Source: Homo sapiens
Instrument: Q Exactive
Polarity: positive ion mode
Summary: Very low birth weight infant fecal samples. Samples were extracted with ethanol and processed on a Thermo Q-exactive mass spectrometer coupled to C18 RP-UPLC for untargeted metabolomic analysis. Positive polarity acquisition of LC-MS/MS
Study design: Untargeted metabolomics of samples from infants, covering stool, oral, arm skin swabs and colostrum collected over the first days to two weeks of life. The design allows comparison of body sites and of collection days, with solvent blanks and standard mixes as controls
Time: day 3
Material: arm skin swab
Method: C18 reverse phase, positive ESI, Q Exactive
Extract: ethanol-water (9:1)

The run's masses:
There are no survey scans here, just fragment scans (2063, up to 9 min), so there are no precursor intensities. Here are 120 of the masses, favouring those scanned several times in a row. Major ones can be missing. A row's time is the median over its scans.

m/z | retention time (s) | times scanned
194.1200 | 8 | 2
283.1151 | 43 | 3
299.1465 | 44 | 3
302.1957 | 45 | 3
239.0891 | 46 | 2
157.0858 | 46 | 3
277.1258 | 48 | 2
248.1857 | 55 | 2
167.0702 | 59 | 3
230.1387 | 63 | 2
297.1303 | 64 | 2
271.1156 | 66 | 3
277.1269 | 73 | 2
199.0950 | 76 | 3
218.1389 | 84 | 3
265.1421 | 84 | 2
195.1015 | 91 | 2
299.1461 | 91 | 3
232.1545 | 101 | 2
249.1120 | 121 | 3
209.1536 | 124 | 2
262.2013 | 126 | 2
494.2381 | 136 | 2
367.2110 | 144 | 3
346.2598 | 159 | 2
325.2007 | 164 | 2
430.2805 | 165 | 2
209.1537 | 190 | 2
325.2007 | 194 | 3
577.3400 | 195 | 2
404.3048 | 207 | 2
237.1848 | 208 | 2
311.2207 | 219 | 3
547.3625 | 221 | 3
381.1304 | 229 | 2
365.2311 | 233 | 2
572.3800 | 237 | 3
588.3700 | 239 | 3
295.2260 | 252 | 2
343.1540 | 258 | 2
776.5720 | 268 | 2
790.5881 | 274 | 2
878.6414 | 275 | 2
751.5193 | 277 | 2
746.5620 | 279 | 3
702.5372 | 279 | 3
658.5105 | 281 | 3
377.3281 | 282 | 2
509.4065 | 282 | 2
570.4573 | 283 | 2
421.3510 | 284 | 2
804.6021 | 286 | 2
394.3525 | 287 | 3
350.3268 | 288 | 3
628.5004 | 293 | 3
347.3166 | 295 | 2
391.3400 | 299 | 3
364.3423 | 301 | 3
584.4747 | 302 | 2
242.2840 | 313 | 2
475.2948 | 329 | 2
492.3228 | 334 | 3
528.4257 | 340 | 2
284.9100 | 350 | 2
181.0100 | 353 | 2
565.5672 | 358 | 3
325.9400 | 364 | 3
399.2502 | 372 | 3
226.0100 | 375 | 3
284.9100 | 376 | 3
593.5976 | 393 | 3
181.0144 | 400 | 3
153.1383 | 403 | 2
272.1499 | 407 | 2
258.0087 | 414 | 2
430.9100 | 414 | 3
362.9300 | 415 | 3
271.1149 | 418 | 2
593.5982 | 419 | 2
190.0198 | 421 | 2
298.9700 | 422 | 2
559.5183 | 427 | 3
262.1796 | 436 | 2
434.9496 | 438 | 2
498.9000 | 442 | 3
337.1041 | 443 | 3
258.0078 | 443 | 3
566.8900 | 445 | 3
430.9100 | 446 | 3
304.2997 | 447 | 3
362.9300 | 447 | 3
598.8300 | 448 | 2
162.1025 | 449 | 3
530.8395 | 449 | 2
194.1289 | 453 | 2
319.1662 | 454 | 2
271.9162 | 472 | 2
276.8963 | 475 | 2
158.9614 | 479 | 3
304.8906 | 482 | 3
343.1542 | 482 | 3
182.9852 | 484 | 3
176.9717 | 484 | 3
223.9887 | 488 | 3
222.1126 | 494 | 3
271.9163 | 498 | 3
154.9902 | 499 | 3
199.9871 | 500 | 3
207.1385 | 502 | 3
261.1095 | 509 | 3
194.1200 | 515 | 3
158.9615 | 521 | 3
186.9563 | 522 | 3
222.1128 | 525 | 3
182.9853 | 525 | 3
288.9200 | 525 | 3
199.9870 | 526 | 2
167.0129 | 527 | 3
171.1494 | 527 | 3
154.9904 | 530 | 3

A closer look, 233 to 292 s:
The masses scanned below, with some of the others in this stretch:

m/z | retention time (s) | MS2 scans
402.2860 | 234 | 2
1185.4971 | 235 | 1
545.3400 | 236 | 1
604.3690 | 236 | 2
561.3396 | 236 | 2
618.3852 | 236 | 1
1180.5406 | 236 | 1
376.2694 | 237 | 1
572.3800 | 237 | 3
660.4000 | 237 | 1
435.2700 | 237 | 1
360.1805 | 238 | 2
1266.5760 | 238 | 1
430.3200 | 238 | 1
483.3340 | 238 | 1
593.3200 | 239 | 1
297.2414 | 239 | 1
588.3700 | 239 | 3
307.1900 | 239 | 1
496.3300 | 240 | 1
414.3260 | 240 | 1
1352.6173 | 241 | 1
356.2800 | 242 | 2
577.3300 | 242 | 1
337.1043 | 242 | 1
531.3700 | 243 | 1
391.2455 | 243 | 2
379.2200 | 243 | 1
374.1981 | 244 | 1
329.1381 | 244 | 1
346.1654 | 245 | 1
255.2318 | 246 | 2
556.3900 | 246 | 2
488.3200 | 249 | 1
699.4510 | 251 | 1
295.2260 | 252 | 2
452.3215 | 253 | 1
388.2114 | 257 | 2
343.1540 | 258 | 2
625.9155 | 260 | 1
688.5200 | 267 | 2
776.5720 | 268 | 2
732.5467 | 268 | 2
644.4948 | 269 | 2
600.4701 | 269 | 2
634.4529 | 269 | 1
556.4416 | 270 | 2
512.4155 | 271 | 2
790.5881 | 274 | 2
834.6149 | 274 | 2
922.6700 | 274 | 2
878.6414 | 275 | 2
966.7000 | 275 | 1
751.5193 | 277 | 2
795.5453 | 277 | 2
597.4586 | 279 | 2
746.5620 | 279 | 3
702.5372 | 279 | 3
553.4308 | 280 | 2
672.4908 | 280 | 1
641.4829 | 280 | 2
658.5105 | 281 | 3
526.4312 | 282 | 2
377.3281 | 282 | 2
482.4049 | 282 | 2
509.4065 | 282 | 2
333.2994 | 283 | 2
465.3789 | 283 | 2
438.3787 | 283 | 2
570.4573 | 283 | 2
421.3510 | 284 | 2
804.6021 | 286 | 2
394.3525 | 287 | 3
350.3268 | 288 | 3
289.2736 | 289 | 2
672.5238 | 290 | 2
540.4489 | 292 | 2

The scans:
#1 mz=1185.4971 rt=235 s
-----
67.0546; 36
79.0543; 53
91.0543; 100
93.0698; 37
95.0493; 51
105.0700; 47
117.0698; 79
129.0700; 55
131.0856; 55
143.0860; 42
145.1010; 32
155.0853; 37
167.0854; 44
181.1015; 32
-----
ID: Low-mass fragments fit 155.0853 C12H11+, 145.1010 C11H13+, 143.0860 C11H11+, 131.0856 C10H11+, 129.0700 C10H9+, 117.0698 C9H9+, 105.0700 C8H9+, 93.0698 C7H9+, 91.0543 C7H7+, 79.0543 C6H7+, 67.0546 C5H7+. Often a marker: 91.0543 (benzyl or tropylium); isomers are possible.

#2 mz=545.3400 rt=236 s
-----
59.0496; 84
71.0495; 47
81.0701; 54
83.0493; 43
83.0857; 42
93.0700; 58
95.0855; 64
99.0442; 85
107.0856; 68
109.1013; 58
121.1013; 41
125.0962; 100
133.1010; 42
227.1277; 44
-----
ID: Best ion formula, uncertain: C28H51NO7P+. The selected precursor is its M+1 isotope peak. Estimated probability 0.54.

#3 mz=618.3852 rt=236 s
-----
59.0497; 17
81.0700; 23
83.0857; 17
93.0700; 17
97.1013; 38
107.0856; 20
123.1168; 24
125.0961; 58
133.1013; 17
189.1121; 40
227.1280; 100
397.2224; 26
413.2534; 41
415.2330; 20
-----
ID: Best ion formula, uncertain: C31H56NO11+.
Assigned peaks: m/z 59.0497 C3H7O+; m/z 81.0700 C6H9+; m/z 83.0857 C6H11+; m/z 93.0700 C7H9+; m/z 97.1013 C7H13+; m/z 107.0856 C8H11+; m/z 123.1168 C9H15+; m/z 125.0961 C8H13O+; m/z 133.1013 C10H13+; m/z 189.1121 C9H17O4+; m/z 227.1280 C12H19O4+; m/z 397.2224 C21H33O7+; m/z 413.2534 C22H37O7+; m/z 415.2330 C21H35O8+

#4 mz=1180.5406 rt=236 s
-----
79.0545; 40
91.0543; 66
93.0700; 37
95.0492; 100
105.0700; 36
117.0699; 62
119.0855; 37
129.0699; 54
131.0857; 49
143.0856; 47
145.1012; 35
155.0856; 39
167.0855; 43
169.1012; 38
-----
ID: Low-mass fragments fit 169.1012 C13H13+, 155.0856 C12H11+, 145.1012 C11H13+, 143.0856 C11H11+, 131.0857 C10H11+, 129.0699 C10H9+, 119.0855 C9H11+, 117.0699 C9H9+, 105.0700 C8H9+, 93.0700 C7H9+, 91.0543 C7H7+, 79.0545 C6H7+. Often a marker: 91.0543 (benzyl or tropylium); isomers are possible.

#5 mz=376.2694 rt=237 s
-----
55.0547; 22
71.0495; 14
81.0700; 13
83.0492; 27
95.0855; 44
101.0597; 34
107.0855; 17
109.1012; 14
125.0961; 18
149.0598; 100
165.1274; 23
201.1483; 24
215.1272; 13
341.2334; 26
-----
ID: C19H38NO6+; most likely C19H34O6 as [M+NH4]+. No structure assigned. Estimated probability 0.81.
Assigned peaks: m/z 55.0547 C4H7+; m/z 71.0495 C4H7O+; m/z 81.0700 C6H9+; m/z 83.0492 C5H7O+; m/z 95.0855 C7H11+; m/z 101.0597 C5H9O2+; m/z 107.0855 C8H11+; m/z 109.1012 C8H13+; m/z 125.0961 C8H13O+; m/z 149.0598 C9H9O2+; m/z 165.1274 C11H17O+; m/z 201.1483 C11H21O3+; m/z 215.1272 C11H19O4+; m/z 341.2334 C19H33O5+ loss of H2O + NH3

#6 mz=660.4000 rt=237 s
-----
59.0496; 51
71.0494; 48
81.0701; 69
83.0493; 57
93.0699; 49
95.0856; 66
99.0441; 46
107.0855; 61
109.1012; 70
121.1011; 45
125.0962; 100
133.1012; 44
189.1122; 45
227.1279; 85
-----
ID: Low-mass fragments fit 133.1012 C10H13+, 121.1011 C9H13+, 109.1012 C8H13+, 107.0855 C8H11+, 95.0856 C7H11+, 93.0699 C7H9+, 83.0493 C5H7O+, 81.0701 C6H9+, 71.0494 C4H7O+, 59.0496 C3H7O+.

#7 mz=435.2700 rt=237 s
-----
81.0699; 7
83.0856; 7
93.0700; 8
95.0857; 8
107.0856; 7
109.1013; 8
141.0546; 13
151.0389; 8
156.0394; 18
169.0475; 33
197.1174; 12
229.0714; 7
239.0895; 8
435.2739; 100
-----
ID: Best ion formula, uncertain: C23H40NaO6+. Another ion of the same compound would help confirm this. Estimated probability 0.77.
Assigned peaks: m/z 81.0699 C6H9+; m/z 83.0856 C6H11+; m/z 93.0700 C7H9+; m/z 95.0857 C7H11+; m/z 107.0856 C8H11+; m/z 109.1013 C8H13+; m/z 141.0546 C7H9O3+; m/z 151.0389 C8H7O3+; m/z 169.0475 C6H10NaO4+; m/z 197.1174 C11H17O3+; m/z 229.0714 C10H13O6+; m/z 239.0895 C10H16NaO5+; m/z 435.2739 C23H40NaO6+ precursor

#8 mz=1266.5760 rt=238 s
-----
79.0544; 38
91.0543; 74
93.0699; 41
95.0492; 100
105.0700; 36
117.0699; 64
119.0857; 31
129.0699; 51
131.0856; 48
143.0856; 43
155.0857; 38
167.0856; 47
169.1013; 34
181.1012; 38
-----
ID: Low-mass fragments fit 169.1013 C13H13+, 155.0857 C12H11+, 143.0856 C11H11+, 131.0856 C10H11+, 129.0699 C10H9+, 119.0857 C9H11+, 117.0699 C9H9+, 105.0700 C8H9+, 93.0699 C7H9+, 91.0543 C7H7+, 79.0544 C6H7+. Often a marker: 91.0543 (benzyl or tropylium); isomers are possible.

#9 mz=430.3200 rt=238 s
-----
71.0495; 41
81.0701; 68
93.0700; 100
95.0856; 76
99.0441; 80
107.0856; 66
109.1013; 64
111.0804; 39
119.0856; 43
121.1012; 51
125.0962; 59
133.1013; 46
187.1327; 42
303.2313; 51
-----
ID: Low-mass fragments fit 133.1013 C10H13+, 121.1012 C9H13+, 119.0856 C9H11+, 109.1013 C8H13+, 107.0856 C8H11+, 95.0856 C7H11+, 93.0700 C7H9+, 81.0701 C6H9+, 71.0495 C4H7O+.

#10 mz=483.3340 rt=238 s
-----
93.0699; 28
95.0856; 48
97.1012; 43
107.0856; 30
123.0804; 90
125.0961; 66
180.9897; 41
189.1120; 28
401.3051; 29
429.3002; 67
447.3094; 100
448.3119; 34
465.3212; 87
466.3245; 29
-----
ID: Best ion formula, uncertain: C27H47O7+. A better scan would help confirm this. Estimated probability 0.55.
Assigned peaks: m/z 93.0699 C7H9+; m/z 95.0856 C7H11+; m/z 97.1012 C7H13+; m/z 107.0856 C8H11+; m/z 125.0961 C8H13O+; m/z 189.1120 C9H17O4+; m/z 401.3051 C26H41O3+; m/z 429.3002 C27H41O4+ loss of 3 H2O; m/z 447.3094 C27H43O5+ loss of 2 H2O; m/z 465.3212 C27H45O6+ loss of H2O

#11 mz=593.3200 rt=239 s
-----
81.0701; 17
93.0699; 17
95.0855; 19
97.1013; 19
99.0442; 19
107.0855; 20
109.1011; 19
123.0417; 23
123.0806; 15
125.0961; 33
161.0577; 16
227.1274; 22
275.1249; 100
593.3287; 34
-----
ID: Low-mass fragments fit 109.1011 C8H13+, 107.0855 C8H11+, 97.1013 C7H13+, 95.0855 C7H11+, 93.0699 C7H9+, 81.0701 C6H9+.

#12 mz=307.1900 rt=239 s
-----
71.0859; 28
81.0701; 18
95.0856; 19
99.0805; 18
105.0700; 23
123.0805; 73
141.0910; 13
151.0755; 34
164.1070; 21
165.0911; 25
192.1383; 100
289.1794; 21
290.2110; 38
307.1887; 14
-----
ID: Composition C18H27O4+; not identified further. A better scan would help confirm this. Estimated probability 0.97.
Assigned peaks: m/z 71.0859 C5H11+; m/z 81.0701 C6H9+; m/z 95.0856 C7H11+; m/z 99.0805 C6H11O+; m/z 105.0700 C8H9+; m/z 141.0910 C8H13O2+; m/z 151.0755 C9H11O2+; m/z 165.0911 C10H13O2+; m/z 289.1794 C18H25O3+ loss of H2O; m/z 307.1887 C18H27O4+ precursor

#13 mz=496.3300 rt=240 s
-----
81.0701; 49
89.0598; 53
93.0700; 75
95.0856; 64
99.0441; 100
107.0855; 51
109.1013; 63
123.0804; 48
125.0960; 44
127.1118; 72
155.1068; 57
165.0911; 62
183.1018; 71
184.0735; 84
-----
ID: Low-mass fragments fit 109.1013 C8H13+, 107.0855 C8H11+, 95.0856 C7H11+, 93.0700 C7H9+, 89.0598 C4H9O2+, 81.0701 C6H9+. Often a marker: 89.0598 (polyethylene glycol unit); isomers are possible. Formula candidates: C24H50NO7S+ 0.16.

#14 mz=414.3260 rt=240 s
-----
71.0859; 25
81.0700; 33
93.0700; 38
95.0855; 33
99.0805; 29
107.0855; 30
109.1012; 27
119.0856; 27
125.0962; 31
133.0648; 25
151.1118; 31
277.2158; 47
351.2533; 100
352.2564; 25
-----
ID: Low-mass fragments fit 119.0856 C9H11+, 109.1012 C8H13+, 107.0855 C8H11+, 95.0855 C7H11+, 93.0700 C7H9+, 81.0700 C6H9+, 71.0859 C5H11+.

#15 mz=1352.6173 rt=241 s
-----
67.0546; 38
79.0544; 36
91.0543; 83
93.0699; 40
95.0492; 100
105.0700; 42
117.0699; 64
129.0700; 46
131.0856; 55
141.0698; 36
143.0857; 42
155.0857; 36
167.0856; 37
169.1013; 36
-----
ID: Low-mass fragments fit 169.1013 C13H13+, 155.0857 C12H11+, 143.0857 C11H11+, 141.0698 C11H9+, 131.0856 C10H11+, 129.0700 C10H9+, 117.0699 C9H9+, 105.0700 C8H9+, 93.0699 C7H9+, 91.0543 C7H7+, 79.0544 C6H7+, 67.0546 C5H7+. Often a marker: 91.0543 (benzyl or tropylium); isomers are possible.

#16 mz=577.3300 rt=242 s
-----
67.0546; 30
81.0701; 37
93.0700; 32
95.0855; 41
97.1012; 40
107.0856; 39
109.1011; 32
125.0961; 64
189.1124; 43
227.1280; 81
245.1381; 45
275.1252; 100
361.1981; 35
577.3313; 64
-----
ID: Low-mass fragments fit 109.1011 C8H13+, 107.0856 C8H11+, 97.1012 C7H13+, 95.0855 C7H11+, 93.0700 C7H9+, 81.0701 C6H9+, 67.0546 C5H7+.

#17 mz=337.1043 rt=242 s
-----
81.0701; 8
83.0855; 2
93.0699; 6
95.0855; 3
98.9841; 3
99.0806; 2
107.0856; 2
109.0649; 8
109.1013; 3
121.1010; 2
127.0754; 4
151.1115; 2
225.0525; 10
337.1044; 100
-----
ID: C18H18NaO5+; most likely C18H18O5 as [M+Na]+. No structure assigned. A better scan would help confirm this. Estimated probability 0.82.
Assigned peaks: m/z 81.0701 C6H9+; m/z 83.0855 C6H11+; m/z 93.0699 C7H9+; m/z 95.0855 C7H11+; m/z 99.0806 C6H11O+; m/z 107.0856 C8H11+; m/z 109.0649 C7H9O+; m/z 109.1013 C8H13+; m/z 121.1010 C9H13+; m/z 127.0754 C7H11O2+; m/z 151.1115 C10H15O+; m/z 225.0525 C12H10NaO3+; m/z 337.1044 C18H18NaO5+ precursor

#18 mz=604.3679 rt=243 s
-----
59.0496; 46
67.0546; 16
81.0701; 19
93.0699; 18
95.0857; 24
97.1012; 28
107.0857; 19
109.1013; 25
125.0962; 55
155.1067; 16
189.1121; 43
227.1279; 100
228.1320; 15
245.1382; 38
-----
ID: Best ion formula, uncertain: C30H54NO11+.
Assigned peaks: m/z 59.0496 C3H7O+; m/z 67.0546 C5H7+; m/z 81.0701 C6H9+; m/z 93.0699 C7H9+; m/z 95.0857 C7H11+; m/z 97.1012 C7H13+; m/z 107.0857 C8H11+; m/z 109.1013 C8H13+; m/z 125.0962 C8H13O+; m/z 155.1067 C9H15O2+; m/z 189.1121 C9H17O4+; m/z 227.1279 C12H19O4+; m/z 245.1382 C12H21O5+

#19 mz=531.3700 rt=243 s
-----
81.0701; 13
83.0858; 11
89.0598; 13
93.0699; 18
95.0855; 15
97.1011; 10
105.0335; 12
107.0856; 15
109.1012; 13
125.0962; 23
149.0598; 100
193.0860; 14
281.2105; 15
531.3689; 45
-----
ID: Low-mass fragments fit 109.1012 C8H13+, 107.0856 C8H11+, 97.1011 C7H13+, 95.0855 C7H11+, 93.0699 C7H9+, 89.0598 C4H9O2+, 83.0858 C6H11+, 81.0701 C6H9+. Formula candidates: C32H51O6+ 0.27.

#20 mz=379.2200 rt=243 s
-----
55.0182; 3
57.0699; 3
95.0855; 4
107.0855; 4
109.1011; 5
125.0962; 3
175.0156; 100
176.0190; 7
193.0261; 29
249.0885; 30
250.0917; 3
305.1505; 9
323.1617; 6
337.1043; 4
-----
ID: Unassigned.

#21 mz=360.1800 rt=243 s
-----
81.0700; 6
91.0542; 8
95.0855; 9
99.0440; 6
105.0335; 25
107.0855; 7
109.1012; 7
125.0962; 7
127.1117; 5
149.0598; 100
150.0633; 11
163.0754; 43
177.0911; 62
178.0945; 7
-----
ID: C20H26NO5+; most likely C20H22O5 as [M+NH4]+. No structure assigned. Estimated probability 0.87.
Structure candidates for C20H22O5 [M+NH4]+, most likely first: Di(propylene glycol) dibenzoate, CC(COCC(C)OC(=O)c1ccccc1)OC(=O)c1ccccc1, p=0.05; O=C(CCc1ccccc1)OCCOCCOC(=O)c1ccccc1 (in silico), p=0.05; something else, p=0.90
Assigned peaks: m/z 81.0700 C6H9+; m/z 91.0542 C7H7+; m/z 95.0855 C7H11+; m/z 99.0440 C5H7O2+; m/z 105.0335 C7H5O+; m/z 107.0855 C8H11+; m/z 109.1012 C8H13+; m/z 125.0962 C8H13O+; m/z 127.1117 C8H15O+; m/z 149.0598 C9H9O2+; m/z 163.0754 C10H11O2+; m/z 177.0911 C11H13O2+

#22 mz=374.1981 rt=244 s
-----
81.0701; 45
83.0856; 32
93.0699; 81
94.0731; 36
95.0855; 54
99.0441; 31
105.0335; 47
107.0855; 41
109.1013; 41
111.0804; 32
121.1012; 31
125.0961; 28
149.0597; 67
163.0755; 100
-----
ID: Best ion formula, uncertain: C21H28NO5+. A better scan would help confirm this. Estimated probability 0.72.
Assigned peaks: m/z 81.0701 C6H9+; m/z 83.0856 C6H11+; m/z 93.0699 C7H9+; m/z 95.0855 C7H11+; m/z 99.0441 C5H7O2+; m/z 105.0335 C7H5O+; m/z 107.0855 C8H11+; m/z 109.1013 C8H13+; m/z 111.0804 C7H11O+; m/z 121.1012 C9H13+; m/z 125.0961 C8H13O+; m/z 149.0597 C9H9O2+; m/z 163.0755 C10H11O2+

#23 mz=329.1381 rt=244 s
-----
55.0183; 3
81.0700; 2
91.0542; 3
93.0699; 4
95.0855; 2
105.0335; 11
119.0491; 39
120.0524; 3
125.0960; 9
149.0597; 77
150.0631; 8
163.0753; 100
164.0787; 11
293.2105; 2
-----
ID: Tentatively 2-(2-benzoyloxyethoxy)ethyl 4-methylbenzoate, Cc1ccc(C(=O)OCCOCCOC(=O)c2ccccc2)cc1 (C19H20O5, [M+H]+). Estimated probability 0.61. Class: Benzene and substituted derivatives.
Structure candidates for C19H20O5 [M+H]+, most likely first: 2-(2-benzoyloxyethoxy)ethyl 4-methylbenzoate, Cc1ccc(C(=O)OCCOCCOC(=O)c2ccccc2)cc1, p=0.61; something else, p=0.39
Assigned peaks: m/z 105.0335 C7H5O+; m/z 119.0491 C8H7O+; m/z 125.0960 C8H13O+; m/z 149.0597 C9H9O2+; m/z 163.0753 C10H11O2+

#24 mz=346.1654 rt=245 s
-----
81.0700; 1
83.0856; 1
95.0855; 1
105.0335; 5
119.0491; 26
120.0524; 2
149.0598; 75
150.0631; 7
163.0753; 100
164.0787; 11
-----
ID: Elutes with scan 23, and the two masses fit one molecule, C19H20O5, as [M+H]+ there and [M+NH4]+ here. Tentatively 2-(2-benzoyloxyethoxy)ethyl 4-methylbenzoate, Cc1ccc(C(=O)OCCOCCOC(=O)c2ccccc2)cc1 or a related isomer (C19H20O5, [M+NH4]+). Estimated probability 0.51. Class: Benzene and substituted derivatives.
Structure candidates for C19H20O5 [M+NH4]+, most likely first: 2-(2-benzoyloxyethoxy)ethyl 4-methylbenzoate, Cc1ccc(C(=O)OCCOCCOC(=O)c2ccccc2)cc1, p=0.39; Cc1cccc(C(=O)OCCOCCOC(=O)c2ccccc2)c1 (in silico), p=0.04; something else, p=0.57
Assigned peaks: m/z 105.0335 C7H5O+; m/z 119.0491 C8H7O+; m/z 149.0598 C9H9O2+; m/z 163.0753 C10H11O2+

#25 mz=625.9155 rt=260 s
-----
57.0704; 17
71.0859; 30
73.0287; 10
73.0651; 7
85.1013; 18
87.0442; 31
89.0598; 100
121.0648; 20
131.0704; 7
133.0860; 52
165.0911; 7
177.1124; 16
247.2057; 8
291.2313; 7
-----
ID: Low-mass fragments fit 89.0598 C4H9O2+, 87.0442 C4H7O2+, 85.1013 C6H13+, 73.0651 C4H9O+, 73.0287 C3H5O2+, 71.0859 C5H11+, 57.0704 C4H9+. Often a marker: 89.0598 (polyethylene glycol unit); isomers are possible.

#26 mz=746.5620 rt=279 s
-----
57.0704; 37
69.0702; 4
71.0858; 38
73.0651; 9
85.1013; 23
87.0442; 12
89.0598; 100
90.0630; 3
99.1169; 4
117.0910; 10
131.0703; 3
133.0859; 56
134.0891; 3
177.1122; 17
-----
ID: C37H80NO13+; most likely C37H76O13 as [M+NH4]+. No structure assigned. Estimated probability 0.98. Class: Organooxygen compounds.
Assigned peaks: m/z 57.0704 C4H9+; m/z 71.0858 C5H11+; m/z 73.0651 C4H9O+; m/z 85.1013 C6H13+; m/z 87.0442 C4H7O2+; m/z 89.0598 C4H9O2+; m/z 99.1169 C7H15+; m/z 117.0910 C6H13O2+; m/z 133.0859 C6H13O3+; m/z 177.1122 C8H17O4+

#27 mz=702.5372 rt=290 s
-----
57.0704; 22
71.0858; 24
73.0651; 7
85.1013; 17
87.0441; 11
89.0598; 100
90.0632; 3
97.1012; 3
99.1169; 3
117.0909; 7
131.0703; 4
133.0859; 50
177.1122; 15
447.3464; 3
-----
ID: C35H76NO12+; most likely C35H72O12 as [M+NH4]+. No structure assigned. Estimated probability 0.96. Class: Organooxygen compounds.
Assigned peaks: m/z 57.0704 C4H9+; m/z 71.0858 C5H11+; m/z 73.0651 C4H9O+; m/z 85.1013 C6H13+; m/z 87.0441 C4H7O2+; m/z 89.0598 C4H9O2+; m/z 117.0909 C6H13O2+; m/z 133.0859 C6H13O3+; m/z 177.1122 C8H17O4+

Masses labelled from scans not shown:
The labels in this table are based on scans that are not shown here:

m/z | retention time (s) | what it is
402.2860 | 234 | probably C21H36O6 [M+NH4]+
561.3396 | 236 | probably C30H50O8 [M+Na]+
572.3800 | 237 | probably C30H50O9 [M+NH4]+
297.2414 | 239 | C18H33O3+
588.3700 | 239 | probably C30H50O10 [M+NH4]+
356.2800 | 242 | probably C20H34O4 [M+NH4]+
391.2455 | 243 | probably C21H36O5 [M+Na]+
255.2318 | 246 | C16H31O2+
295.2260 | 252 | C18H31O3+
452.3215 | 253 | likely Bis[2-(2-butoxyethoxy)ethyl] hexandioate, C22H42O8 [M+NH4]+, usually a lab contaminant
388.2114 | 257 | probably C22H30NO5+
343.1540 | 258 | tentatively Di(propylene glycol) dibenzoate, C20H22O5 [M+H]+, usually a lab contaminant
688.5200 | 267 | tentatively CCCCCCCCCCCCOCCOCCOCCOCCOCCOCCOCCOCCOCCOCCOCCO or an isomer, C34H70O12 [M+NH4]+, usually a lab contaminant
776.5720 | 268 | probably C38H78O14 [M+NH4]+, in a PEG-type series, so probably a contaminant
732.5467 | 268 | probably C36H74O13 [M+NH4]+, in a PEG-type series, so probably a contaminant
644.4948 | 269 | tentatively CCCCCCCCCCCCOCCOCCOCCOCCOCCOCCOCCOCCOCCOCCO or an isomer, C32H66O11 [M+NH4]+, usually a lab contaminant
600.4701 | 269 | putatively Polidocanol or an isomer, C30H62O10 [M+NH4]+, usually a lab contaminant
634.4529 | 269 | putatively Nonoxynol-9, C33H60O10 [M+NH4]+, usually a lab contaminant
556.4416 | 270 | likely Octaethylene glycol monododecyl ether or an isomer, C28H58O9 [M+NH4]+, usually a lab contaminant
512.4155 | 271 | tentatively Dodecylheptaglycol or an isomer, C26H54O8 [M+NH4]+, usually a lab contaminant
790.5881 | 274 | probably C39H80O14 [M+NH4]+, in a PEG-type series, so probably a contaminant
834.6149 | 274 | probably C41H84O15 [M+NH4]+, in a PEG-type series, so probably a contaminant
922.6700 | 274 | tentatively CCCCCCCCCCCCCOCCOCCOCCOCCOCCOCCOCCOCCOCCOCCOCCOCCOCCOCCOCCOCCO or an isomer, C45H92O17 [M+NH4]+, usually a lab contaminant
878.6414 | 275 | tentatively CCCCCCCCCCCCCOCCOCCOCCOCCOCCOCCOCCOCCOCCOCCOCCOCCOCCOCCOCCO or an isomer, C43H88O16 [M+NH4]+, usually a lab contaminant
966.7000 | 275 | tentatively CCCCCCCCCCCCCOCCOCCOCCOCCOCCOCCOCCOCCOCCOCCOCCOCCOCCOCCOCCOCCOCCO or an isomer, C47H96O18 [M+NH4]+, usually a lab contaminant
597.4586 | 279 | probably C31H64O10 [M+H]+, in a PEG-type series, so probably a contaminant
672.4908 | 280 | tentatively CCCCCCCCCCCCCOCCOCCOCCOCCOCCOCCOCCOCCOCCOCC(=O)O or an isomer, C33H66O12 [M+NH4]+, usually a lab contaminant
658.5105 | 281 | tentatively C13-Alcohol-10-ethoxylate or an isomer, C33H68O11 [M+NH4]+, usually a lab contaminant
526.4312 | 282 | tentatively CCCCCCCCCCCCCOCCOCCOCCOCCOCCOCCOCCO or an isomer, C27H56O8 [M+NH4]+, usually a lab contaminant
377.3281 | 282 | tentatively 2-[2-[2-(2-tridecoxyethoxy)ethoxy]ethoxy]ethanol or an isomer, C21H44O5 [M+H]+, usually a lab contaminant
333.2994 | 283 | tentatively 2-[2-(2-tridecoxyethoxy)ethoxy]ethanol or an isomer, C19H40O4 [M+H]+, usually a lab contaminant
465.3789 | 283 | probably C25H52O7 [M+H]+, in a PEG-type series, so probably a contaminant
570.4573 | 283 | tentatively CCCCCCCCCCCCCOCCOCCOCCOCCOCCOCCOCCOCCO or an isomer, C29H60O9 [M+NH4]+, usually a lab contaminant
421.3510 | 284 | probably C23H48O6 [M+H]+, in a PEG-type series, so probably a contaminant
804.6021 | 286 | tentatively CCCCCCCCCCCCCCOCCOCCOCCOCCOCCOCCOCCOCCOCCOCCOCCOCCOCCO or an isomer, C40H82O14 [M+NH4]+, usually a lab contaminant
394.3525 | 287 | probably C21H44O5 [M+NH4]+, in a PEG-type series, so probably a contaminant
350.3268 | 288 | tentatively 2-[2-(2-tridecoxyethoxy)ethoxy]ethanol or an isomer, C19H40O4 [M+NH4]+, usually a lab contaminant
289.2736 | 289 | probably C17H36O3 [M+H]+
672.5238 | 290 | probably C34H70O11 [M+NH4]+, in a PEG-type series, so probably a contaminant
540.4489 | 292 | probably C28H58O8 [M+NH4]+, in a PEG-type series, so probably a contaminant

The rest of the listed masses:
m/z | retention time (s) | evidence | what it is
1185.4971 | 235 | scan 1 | unlabelled
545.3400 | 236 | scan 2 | perhaps an isotope peak of C28H51NO7P+
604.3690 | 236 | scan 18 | tentatively C30H54NO11+
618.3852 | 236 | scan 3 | tentatively C31H56NO11+
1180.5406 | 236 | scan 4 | unlabelled
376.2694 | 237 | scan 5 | probably C19H34O6 [M+NH4]+
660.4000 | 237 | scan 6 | unlabelled
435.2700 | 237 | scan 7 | tentatively C23H40NaO6+
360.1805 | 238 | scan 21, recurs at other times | probably C20H22O5 [M+NH4]+ (perhaps background, or a peak's tail)
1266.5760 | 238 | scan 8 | unlabelled
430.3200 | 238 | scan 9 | unlabelled
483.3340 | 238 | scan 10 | tentatively C27H47O7+
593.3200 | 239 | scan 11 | unlabelled
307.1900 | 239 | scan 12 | probably C18H27O4+
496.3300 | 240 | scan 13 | unlabelled
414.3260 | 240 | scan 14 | unlabelled
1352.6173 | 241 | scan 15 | unlabelled
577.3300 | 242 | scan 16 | unlabelled
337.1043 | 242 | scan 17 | probably C18H18O5 [M+Na]+
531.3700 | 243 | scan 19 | unlabelled
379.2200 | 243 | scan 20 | unlabelled
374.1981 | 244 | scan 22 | tentatively C21H28NO5+
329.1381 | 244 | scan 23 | tentatively 2-(2-benzoyloxyethoxy)ethyl 4-methylbenzoate, C19H20O5 [M+H]+, usually a lab contaminant
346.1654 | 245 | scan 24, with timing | probably [M+NH4]+ of the molecule that gives 329.1381 (tentatively 2-(2-benzoyloxyethoxy)ethyl 4-methylbenzoate), usually a lab contaminant
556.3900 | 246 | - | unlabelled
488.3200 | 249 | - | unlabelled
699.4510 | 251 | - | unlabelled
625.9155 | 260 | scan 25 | unlabelled
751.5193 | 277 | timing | probably [M+Na]+ of the molecule that gives 746.5620 (C37H76O13), in a PEG-type series, so probably a contaminant
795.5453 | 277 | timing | probably [M+Na]+ of the molecule that gives 790.5881 (C39H80O14), in a PEG-type series, so probably a contaminant
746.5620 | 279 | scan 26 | probably C37H76O13 [M+NH4]+, in a PEG-type series, so probably a contaminant
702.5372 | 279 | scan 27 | probably C35H72O12 [M+NH4]+, in a PEG-type series, so probably a contaminant
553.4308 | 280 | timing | probably [M+H]+ of the molecule that gives 570.4573 (tentatively CCCCCCCCCCCCCOCCOCCOCCOCCOCCOCCOCCOCCO or an isomer), usually a lab contaminant
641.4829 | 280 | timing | probably [M+H]+ of the molecule that gives 658.5105 (tentatively C13-Alcohol-10-ethoxylate or an isomer), usually a lab contaminant
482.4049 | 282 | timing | probably [M+NH4]+ of the molecule that gives 465.3789 (C25H52O7), in a PEG-type series, so probably a contaminant
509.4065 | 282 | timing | probably [M+H]+ of the molecule that gives 526.4312 (tentatively CCCCCCCCCCCCCOCCOCCOCCOCCOCCOCCOCCO or an isomer), usually a lab contaminant
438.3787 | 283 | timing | probably [M+NH4]+ of the molecule that gives 421.3510 (C23H48O6), in a PEG-type series, so probably a contaminant

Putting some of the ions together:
- At 244 s, 2 masses probably come from one molecule, tentatively 2-(2-benzoyloxyethoxy)ethyl 4-methylbenzoate (C19H20O5), usually a lab contaminant: 329.1381 [M+H]+ and 346.1654 [M+NH4]+.
- At 274 s, 2 masses probably come from one molecule, C39H80O14, in a PEG-type series, so probably a contaminant: 790.5881 [M+NH4]+ and 795.5453 [M+Na]+.
- At 279 s, 2 masses probably come from one molecule, C37H76O13, in a PEG-type series, so probably a contaminant: 746.5620 [M+NH4]+ and 751.5193 [M+Na]+.
- At 281 s, 2 masses probably come from one molecule, tentatively C13-Alcohol-10-ethoxylate or an isomer (C33H68O11), usually a lab contaminant: 658.5105 [M+NH4]+ and 641.4829 [M+H]+.
- At 282 s, 2 masses probably come from one molecule, tentatively CCCCCCCCCCCCCOCCOCCOCCOCCOCCOCCOCCO or an isomer (C27H56O8), usually a lab contaminant: 526.4312 [M+NH4]+ and 509.4065 [M+H]+.
- At 283 s, 2 masses probably come from one molecule, C25H52O7, in a PEG-type series, so probably a contaminant: 465.3789 [M+H]+ and 482.4049 [M+NH4]+.
- At 283 s, 2 masses probably come from one molecule, tentatively CCCCCCCCCCCCCOCCOCCOCCOCCOCCOCCOCCOCCO or an isomer (C29H60O9), usually a lab contaminant: 570.4573 [M+NH4]+ and 553.4308 [M+H]+.
- At 284 s, 2 masses probably come from one molecule, C23H48O6, in a PEG-type series, so probably a contaminant: 421.3510 [M+H]+ and 438.3787 [M+NH4]+.